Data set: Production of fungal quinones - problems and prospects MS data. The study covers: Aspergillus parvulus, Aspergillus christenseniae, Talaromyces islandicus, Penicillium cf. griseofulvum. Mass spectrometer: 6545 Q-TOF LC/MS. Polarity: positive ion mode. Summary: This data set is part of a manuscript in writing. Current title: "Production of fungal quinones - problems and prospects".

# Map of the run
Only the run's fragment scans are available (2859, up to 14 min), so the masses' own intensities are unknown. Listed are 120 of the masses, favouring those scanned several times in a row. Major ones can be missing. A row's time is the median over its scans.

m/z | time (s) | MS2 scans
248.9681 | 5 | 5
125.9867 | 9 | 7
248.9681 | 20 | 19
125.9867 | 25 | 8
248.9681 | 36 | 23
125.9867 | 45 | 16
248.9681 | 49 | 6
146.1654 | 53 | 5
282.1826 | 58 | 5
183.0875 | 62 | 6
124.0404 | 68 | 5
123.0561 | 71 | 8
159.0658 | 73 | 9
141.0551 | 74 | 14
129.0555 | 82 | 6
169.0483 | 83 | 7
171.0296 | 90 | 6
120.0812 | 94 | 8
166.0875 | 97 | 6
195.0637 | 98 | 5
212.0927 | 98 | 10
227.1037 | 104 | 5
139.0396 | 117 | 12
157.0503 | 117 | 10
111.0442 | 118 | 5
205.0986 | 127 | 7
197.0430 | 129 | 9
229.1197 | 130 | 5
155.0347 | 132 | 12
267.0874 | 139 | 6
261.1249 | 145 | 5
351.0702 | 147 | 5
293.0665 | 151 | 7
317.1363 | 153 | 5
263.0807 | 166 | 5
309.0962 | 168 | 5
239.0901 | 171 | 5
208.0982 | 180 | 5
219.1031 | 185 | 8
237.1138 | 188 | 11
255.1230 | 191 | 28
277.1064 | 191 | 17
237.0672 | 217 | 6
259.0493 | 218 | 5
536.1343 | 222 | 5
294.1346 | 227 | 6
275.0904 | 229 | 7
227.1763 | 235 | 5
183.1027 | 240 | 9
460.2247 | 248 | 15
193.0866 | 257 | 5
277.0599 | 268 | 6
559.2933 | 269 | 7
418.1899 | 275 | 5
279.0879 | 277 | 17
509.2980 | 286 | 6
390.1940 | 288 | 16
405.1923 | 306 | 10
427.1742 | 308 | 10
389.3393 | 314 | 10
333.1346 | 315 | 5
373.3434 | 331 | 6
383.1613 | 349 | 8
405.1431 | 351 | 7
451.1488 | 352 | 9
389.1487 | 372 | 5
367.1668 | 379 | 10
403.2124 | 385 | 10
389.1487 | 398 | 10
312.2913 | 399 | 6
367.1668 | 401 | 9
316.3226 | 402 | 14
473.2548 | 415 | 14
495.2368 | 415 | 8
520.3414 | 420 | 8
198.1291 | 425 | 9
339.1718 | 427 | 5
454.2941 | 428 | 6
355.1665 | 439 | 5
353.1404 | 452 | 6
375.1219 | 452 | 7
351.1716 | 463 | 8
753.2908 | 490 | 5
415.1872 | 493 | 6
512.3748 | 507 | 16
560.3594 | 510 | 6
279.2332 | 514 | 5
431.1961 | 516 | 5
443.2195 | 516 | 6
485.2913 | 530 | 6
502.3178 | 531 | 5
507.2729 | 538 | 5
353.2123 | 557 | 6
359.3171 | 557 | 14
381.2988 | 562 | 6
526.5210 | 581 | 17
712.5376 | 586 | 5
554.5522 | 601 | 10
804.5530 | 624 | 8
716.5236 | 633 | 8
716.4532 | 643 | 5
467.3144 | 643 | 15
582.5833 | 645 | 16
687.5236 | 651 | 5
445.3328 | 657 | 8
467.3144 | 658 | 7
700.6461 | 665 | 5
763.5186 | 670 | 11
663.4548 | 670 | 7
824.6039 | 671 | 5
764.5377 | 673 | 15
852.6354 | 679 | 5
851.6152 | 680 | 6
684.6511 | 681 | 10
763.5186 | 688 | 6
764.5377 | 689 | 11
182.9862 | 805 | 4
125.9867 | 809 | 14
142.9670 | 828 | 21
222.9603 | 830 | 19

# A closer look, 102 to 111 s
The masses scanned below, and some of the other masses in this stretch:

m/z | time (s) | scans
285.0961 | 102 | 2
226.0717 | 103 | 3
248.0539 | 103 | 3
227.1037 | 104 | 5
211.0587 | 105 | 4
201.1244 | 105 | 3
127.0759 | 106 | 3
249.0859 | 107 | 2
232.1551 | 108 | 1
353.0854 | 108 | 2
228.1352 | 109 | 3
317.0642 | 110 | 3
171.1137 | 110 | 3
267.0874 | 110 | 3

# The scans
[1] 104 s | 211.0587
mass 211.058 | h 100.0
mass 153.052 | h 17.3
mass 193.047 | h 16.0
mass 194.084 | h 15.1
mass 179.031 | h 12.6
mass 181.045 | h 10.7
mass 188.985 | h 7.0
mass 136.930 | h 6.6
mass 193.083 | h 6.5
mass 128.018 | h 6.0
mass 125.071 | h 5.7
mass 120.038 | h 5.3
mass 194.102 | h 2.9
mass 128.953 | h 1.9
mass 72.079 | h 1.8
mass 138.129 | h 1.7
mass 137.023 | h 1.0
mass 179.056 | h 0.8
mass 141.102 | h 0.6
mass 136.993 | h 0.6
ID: Ion formula C8H12NaO5+; adduct and structure open. A better scan would help confirm this.

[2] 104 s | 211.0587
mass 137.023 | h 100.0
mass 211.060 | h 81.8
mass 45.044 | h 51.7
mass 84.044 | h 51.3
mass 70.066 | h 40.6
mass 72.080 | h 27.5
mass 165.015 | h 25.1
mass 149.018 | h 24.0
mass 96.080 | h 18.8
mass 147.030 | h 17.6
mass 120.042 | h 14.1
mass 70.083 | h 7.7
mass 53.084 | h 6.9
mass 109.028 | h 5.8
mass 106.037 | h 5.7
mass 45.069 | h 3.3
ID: Mass differences fit C2H6O to 165.015.

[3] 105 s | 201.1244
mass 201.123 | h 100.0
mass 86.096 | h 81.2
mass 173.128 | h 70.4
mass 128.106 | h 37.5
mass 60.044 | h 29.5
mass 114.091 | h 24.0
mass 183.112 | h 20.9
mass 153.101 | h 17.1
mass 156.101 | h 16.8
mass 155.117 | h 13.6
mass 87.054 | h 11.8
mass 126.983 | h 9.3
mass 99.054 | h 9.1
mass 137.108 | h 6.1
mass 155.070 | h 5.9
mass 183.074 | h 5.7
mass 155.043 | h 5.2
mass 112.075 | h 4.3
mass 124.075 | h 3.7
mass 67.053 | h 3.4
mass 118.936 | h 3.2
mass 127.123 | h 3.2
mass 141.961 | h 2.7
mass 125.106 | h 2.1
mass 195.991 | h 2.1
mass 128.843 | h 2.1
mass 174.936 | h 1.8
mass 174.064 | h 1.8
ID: Ion C9H17N2O3+, likely [M+H]+ of C9H16N2O3; structure open. (p = 0.87). Likely class: Carboxylic acids and derivatives.
Assigned peaks:
  201.123 C9H17N2O3+ (precursor)
  183.112 C9H15N2O2+ loss of H2O
  173.128 C8H17N2O2+ loss of CO
  156.101 C8H14NO2+ loss of CH3NO
  155.117 C8H15N2O+ loss of CH2O2
  155.070 C8H11O3+ loss of CH6N2
  153.101 C8H13N2O+ loss of CH4O2
  128.106 C7H14NO+ loss of C2H3NO2
  124.075 C7H10NO+ loss of C2H7NO2
  114.091 C6H12NO+ loss of C3H5NO2
  112.075 C6H10NO+ loss of C3H7NO2
  99.054 C4H7N2O+
  86.096 C5H12N+
  67.053 C5H7+
  60.044 C2H6NO+

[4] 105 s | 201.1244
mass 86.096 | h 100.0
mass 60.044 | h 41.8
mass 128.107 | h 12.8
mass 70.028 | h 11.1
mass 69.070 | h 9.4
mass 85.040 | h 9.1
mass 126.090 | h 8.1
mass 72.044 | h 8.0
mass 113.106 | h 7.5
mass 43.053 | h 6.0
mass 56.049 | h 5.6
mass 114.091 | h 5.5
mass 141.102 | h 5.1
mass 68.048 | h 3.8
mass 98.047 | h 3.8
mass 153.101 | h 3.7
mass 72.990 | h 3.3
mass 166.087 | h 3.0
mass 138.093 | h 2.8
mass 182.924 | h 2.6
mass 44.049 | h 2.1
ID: Ion C9H17N2O3+, likely [M+H]+ of C9H16N2O3; structure open. (p = 0.81).
Assigned peaks:
  141.102 C7H13N2O+ loss of C2H4O2
  128.107 C7H14NO+ loss of C2H3NO2
  126.090 C7H12NO+ loss of C2H5NO2
  114.091 C6H12NO+ loss of C3H5NO2
  113.106 C6H13N2+ loss of C3H4O3
  86.096 C5H12N+
  85.040 C3H5N2O+
  72.044 C3H6NO+
  70.028 C3H4NO+
  69.070 C5H9+
  60.044 C2H6NO+
  56.049 C3H6N+
  43.053 C3H7+
Candidates for C9H16N2O3 [M+H]+, with the chance of each:
  CC(C)CC1N=C(O)C(CO)N=C1O (16%)
  none of these (84%)

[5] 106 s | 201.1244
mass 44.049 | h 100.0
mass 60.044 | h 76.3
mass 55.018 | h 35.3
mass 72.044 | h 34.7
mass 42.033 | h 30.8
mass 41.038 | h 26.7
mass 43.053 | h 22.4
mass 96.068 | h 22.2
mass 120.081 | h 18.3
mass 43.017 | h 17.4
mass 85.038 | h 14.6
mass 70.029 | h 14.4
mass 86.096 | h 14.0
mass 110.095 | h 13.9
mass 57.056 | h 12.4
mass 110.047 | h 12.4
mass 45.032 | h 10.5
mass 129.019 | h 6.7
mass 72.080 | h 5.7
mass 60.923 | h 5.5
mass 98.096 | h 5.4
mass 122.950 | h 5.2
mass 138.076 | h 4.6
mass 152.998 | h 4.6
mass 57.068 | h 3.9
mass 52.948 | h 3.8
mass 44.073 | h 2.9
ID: Ion C9H17N2O3+, likely [M+H]+ of C9H16N2O3; structure open. (p = 0.89).
Assigned peaks:
  120.081 C8H10N+
  110.095 C7H12N+ loss of C2H5NO3
  110.047 C5H6N2O+•
  98.096 C6H12N+
  86.096 C5H12N+
  85.038 C3H5N2O+
  72.080 C4H10N+
  72.044 C3H6NO+
  70.029 C3H4NO+
  60.044 C2H6NO+
  55.018 C3H3O+
  45.032 C2H5O+
  44.049 C2H6N+
  43.053 C3H7+
  43.017 C2H3O+
  42.033 C2H4N+
  41.038 C3H5+
Candidates for C9H16N2O3 [M+H]+, with the chance of each:
  CC(C)CC1N=C(O)C(CO)N=C1O (9%)
  Cyclo-(Ile-Ser), CCC(C)C1NC(=O)C(CO)NC1=O (4%)
  none of these (87%)

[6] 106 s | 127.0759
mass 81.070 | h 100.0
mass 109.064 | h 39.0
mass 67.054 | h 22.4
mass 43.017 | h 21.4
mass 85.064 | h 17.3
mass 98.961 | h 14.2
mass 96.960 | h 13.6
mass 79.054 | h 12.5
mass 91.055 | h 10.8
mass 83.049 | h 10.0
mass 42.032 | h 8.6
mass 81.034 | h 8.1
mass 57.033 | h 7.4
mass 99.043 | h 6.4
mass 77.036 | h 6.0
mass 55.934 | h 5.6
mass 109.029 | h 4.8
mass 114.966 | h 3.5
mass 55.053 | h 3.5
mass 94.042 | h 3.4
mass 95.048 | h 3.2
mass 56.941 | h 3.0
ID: Ion C7H11O2+, likely [M+H]+ of C7H10O2; structure open. (p = 0.95).
Assigned peaks:
  109.064 C7H9O+ loss of H2O
  99.043 C5H7O2+ loss of C2H4
  91.055 C7H7+ loss of 2 H2O
  85.064 C5H9O+ loss of C2H2O
  83.049 C5H7O+ loss of C2H4O
  81.070 C6H9+ loss of CH2O2
  81.034 C5H5O+ loss of C2H6O
  79.054 C6H7+ loss of CH4O2
  67.054 C5H7+ loss of C2H4O2
  57.033 C3H5O+ loss of C4H6O
  43.017 C2H3O+ loss of C5H8O

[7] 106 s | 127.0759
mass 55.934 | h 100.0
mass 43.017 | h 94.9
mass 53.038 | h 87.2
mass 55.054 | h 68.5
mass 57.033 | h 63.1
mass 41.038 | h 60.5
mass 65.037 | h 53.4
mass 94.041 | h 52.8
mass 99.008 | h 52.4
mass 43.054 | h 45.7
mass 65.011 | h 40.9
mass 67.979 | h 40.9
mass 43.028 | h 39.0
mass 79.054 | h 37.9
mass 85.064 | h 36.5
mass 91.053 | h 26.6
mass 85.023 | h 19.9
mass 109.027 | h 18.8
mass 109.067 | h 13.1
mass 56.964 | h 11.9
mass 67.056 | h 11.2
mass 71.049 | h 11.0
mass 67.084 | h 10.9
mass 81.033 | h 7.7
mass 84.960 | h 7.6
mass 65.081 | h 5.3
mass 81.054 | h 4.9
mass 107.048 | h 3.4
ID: Ion C7H11O2+, likely [M+H]+ of C7H10O2; structure open. (p = 0.76).
Assigned peaks:
  94.041 C6H6O+•
  91.053 C7H7+ loss of 2 H2O
  85.064 C5H9O+ loss of C2H2O
  81.033 C5H5O+ loss of C2H6O
  79.054 C6H7+ loss of CH4O2
  71.049 C4H7O+ loss of C3H4O
  57.033 C3H5O+ loss of C4H6O
  55.054 C4H7+ loss of C3H4O2
  53.038 C4H5+ loss of C3H6O2
  43.054 C3H7+ loss of C4H4O2
  43.017 C2H3O+ loss of C5H8O
  41.038 C3H5+ loss of C4H6O2

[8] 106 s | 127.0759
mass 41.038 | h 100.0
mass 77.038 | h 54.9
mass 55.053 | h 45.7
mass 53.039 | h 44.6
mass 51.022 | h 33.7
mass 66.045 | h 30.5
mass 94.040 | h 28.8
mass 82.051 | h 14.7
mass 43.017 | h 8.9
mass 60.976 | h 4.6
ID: [M+H]+ of C7H10O2; best candidate, uncertain: CC1CC(C)C(=O)C1=O. (p = 0.60).
Assigned peaks:
  94.040 C6H6O+•
  77.038 C6H5+
  55.053 C4H7+ loss of C3H4O2
  53.039 C4H5+ loss of C3H6O2
  51.022 C4H3+ loss of C3H8O2
  43.017 C2H3O+ loss of C5H8O
  41.038 C3H5+ loss of C4H6O2
Candidates for C7H10O2 [M+H]+, with the chance of each:
  CC1CC(C)C(=O)C1=O (60%)
  3,4-Dimethyl-1,2-cyclopentanedione, CC1CC(=O)C(=O)C1C (6%)
  none of these (34%)

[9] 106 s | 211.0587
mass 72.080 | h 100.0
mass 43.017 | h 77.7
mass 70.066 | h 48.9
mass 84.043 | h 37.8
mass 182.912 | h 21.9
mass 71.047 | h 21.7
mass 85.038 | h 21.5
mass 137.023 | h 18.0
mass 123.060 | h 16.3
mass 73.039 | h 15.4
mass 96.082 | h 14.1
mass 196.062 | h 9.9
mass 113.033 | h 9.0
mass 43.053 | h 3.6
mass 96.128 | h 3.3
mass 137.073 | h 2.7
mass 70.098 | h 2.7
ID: Small ions: 85.038 C3H5N2O+, 73.039 C2H5N2O+, 43.017 C2H3O+.

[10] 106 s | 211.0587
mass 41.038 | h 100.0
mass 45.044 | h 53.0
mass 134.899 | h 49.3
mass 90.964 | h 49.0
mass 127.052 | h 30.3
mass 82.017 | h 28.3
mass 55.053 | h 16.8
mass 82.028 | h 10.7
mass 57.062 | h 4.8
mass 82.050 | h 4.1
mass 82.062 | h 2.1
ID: Ion formula probably C8H12NaO5+. A better scan would help confirm this. Some main peaks are unassigned, so the spectrum may be mixed.

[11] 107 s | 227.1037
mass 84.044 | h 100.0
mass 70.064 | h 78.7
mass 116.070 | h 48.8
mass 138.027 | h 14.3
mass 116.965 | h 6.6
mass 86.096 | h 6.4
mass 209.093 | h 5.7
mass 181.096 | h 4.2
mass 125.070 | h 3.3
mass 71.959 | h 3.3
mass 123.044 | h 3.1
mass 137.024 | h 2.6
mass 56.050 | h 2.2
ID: Level 2: PyroGlu-Pro | C10H14N2O4 | [M+H]+ | O=C1CCC(C(=O)N2CCCC2C(=O)O)N1. Class: Organic acids and derivatives / Carboxylic acids and derivatives.
Assigned peaks:
  209.093 C10H13N2O3+ loss of H2O
  181.096 C9H13N2O2+ loss of CH2O2
  125.070 C6H9N2O+
  116.070 C5H10NO2+
  84.044 C4H6NO+ (piece *C1CCC(=O)N1)
  70.064 C4H8N+ pyrrolinium (proline/pyrrolidine immonium)
  56.050 C3H6N+

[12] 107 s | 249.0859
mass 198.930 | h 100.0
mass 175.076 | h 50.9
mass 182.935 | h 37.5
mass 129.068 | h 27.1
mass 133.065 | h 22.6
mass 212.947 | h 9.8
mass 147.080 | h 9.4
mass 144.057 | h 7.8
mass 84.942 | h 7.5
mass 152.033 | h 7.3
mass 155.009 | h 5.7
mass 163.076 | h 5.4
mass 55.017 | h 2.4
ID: Elutes with scan 11, and the two masses fit one molecule, C10H14N2O4, as [M+H]+ there and [M+Na]+ here. So this ion is probably C10H14N2NaO4+.

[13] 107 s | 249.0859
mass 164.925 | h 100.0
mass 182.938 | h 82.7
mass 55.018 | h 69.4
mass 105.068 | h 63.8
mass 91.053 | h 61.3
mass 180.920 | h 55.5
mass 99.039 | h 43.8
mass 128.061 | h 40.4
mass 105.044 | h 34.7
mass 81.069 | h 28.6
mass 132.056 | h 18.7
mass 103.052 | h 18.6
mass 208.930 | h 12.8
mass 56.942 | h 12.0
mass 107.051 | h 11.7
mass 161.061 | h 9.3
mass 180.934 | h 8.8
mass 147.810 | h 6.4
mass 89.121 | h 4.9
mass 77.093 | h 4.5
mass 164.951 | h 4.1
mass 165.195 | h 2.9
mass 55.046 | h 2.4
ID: Appears at about the same time as scan 11, and together they fit one molecule, C10H14N2O4, as [M+H]+ there and [M+Na]+ here. That would make the ion C10H14N2NaO4+.
Assigned peaks:
  132.056 C9H8O+•
  128.061 C10H8+•
  105.044 C6H5N2+
  91.053 C7H7+
  81.069 C6H9+
  55.018 C3H3O+

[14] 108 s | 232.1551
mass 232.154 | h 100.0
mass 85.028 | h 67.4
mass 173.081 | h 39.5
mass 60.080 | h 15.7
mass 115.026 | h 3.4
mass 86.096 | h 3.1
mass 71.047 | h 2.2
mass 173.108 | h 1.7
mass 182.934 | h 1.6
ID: CAR 4:0, C11H21NO4, [M+H]+; acylcarnitine by its class-specific fragments.
Assigned peaks:
  232.154 C11H22NO4+ (precursor)
  173.081 C8H13O4+ loss of C3H9N
  86.096 C5H12N+
  85.028 C4H5O2+
  60.080 C3H10N+

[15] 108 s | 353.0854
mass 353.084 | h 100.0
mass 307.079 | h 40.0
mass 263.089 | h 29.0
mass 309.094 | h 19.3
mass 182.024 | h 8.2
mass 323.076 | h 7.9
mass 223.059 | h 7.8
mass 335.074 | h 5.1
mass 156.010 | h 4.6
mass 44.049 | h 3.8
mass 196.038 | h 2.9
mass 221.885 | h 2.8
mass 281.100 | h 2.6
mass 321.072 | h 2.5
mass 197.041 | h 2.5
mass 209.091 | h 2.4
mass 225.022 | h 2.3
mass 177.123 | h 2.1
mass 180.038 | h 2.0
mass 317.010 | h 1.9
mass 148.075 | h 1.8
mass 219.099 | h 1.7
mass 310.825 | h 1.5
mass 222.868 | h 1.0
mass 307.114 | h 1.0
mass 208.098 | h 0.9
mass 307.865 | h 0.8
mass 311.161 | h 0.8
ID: Mass differences fit CO2 to 309.094, CH2O2 to 307.079. Small ions: 44.049 C2H6N+.

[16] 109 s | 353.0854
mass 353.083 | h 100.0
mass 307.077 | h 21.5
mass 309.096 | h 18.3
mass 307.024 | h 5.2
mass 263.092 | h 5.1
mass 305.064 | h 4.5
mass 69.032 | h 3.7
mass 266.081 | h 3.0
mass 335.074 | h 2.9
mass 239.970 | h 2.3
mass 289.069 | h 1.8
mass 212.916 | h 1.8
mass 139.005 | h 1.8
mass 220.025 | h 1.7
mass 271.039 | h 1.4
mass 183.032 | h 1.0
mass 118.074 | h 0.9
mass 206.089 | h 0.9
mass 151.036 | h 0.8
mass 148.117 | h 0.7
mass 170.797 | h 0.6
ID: Formula candidates: C16H16F2N2O3P+, score 0.73. If right, neutral C16H15F2N2O3P, [M+H]+. Mass differences fit CH2O2 to 307.077.

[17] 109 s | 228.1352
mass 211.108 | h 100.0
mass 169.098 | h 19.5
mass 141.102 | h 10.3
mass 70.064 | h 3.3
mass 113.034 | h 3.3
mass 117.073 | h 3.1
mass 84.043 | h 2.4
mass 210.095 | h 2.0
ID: Ion C10H18N3O3+, likely [M+H]+ of C10H17N3O3; structure open. (p = 0.94).
Assigned peaks:
  211.108 C10H15N2O3+ loss of NH3
  169.098 C8H13N2O2+ loss of C2H5NO
  141.102 C7H13N2O+ loss of C3H5NO2
Candidates for C10H17N3O3 [M+H]+, with the chance of each:
  CC(C)CC1NC(=O)C(CC(N)=O)NC1=O (11%)
  Cordycedipeptide A, CCC(C)C1NC(=O)C(CC(N)=O)NC1=O (8%)
  none of these (81%)

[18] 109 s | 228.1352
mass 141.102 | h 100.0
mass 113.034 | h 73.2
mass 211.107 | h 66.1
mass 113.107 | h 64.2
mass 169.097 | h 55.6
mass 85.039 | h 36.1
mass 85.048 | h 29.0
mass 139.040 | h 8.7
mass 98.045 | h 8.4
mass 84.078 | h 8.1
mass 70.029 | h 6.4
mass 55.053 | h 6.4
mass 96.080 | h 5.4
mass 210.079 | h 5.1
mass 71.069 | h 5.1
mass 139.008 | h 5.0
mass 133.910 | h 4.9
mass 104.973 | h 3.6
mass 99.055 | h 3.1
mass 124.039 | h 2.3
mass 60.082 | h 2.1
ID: Ion C10H18N3O3+, likely [M+H]+ of C10H17N3O3; structure open. (p = 0.86). Likely class: Carboxylic acids and derivatives.
Assigned peaks:
  211.107 C10H15N2O3+ loss of NH3
  169.097 C8H13N2O2+ loss of C2H5NO
  141.102 C7H13N2O+ loss of C3H5NO2
  113.107 C6H13N2+
  113.034 C4H5N2O2+
  96.080 C6H10N+
  85.039 C3H5N2O+
  70.029 C3H4NO+
  55.053 C4H7+
Candidates for C10H17N3O3 [M+H]+, with the chance of each:
  Cordycedipeptide A, CCC(C)C1NC(=O)C(CC(N)=O)NC1=O (39%)
  CC(C)CC1NC(=O)C(CC(N)=O)NC1=O (20%)
  none of these (41%)

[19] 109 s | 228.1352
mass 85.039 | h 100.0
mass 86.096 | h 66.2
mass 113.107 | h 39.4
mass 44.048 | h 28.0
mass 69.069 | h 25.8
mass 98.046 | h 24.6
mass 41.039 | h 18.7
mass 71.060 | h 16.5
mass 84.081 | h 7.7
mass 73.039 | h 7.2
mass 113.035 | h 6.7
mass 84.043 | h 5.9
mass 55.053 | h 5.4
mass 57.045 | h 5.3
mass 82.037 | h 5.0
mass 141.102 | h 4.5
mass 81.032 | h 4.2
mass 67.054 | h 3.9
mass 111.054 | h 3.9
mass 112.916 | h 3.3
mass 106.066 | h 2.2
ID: Ion formula probably C10H18N3O3+. (p = 0.71). Likely class: Carboxylic acids and derivatives.
Assigned peaks:
  141.102 C7H13N2O+ loss of C3H5NO2
  113.107 C6H13N2+
  113.035 C4H5N2O2+
  86.096 C5H12N+
  85.039 C3H5N2O+
  84.081 C5H10N+
  84.043 C4H6NO+
  81.032 C5H5O+
  73.039 C2H5N2O+
  71.060 C3H7N2+
  69.069 C5H9+
  57.045 C2H5N2+
  55.053 C4H7+
  41.039 C3H5+
Candidates for C10H17N3O3 [M+H]+, with the chance of each:
  CC(C)CC1NC(=O)C(CC(N)=O)NC1=O (23%)
  Cordycedipeptide A, CCC(C)C1NC(=O)C(CC(N)=O)NC1=O (4%)
  N-[5-(2-methylpropyl)-3,6-dioxopiperazin-2-yl]acetamide, CC(=O)NC1NC(=O)C(CC(C)C)NC1=O (3%)
  none of these (70%)

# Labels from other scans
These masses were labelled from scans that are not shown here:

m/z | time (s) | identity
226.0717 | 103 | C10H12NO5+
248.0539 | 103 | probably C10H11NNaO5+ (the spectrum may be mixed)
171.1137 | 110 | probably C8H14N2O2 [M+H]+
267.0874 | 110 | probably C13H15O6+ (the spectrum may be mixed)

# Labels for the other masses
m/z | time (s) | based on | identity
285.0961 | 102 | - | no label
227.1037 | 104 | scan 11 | putatively PyroGlu-Pro, C10H14N2O4 [M+H]+
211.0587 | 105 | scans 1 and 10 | probably C8H12NaO5+
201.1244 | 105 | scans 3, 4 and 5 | probably C9H16N2O3 [M+H]+
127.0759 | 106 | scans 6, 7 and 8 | tentatively CC1CC(C)C(=O)C1=O, C7H10O2 [M+H]+
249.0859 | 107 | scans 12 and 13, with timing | probably [M+Na]+ of the molecule that gives 227.1037 (putatively PyroGlu-Pro)
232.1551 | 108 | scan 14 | CAR 4:0, C11H21NO4 [M+H]+
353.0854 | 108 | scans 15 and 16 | no label
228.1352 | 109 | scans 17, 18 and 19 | probably C10H17N3O3 [M+H]+
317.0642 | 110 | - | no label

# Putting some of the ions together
- At 104 s, 2 masses probably come from one molecule, putatively PyroGlu-Pro (C10H14N2O4): 227.1037 [M+H]+ and 249.0859 [M+Na]+.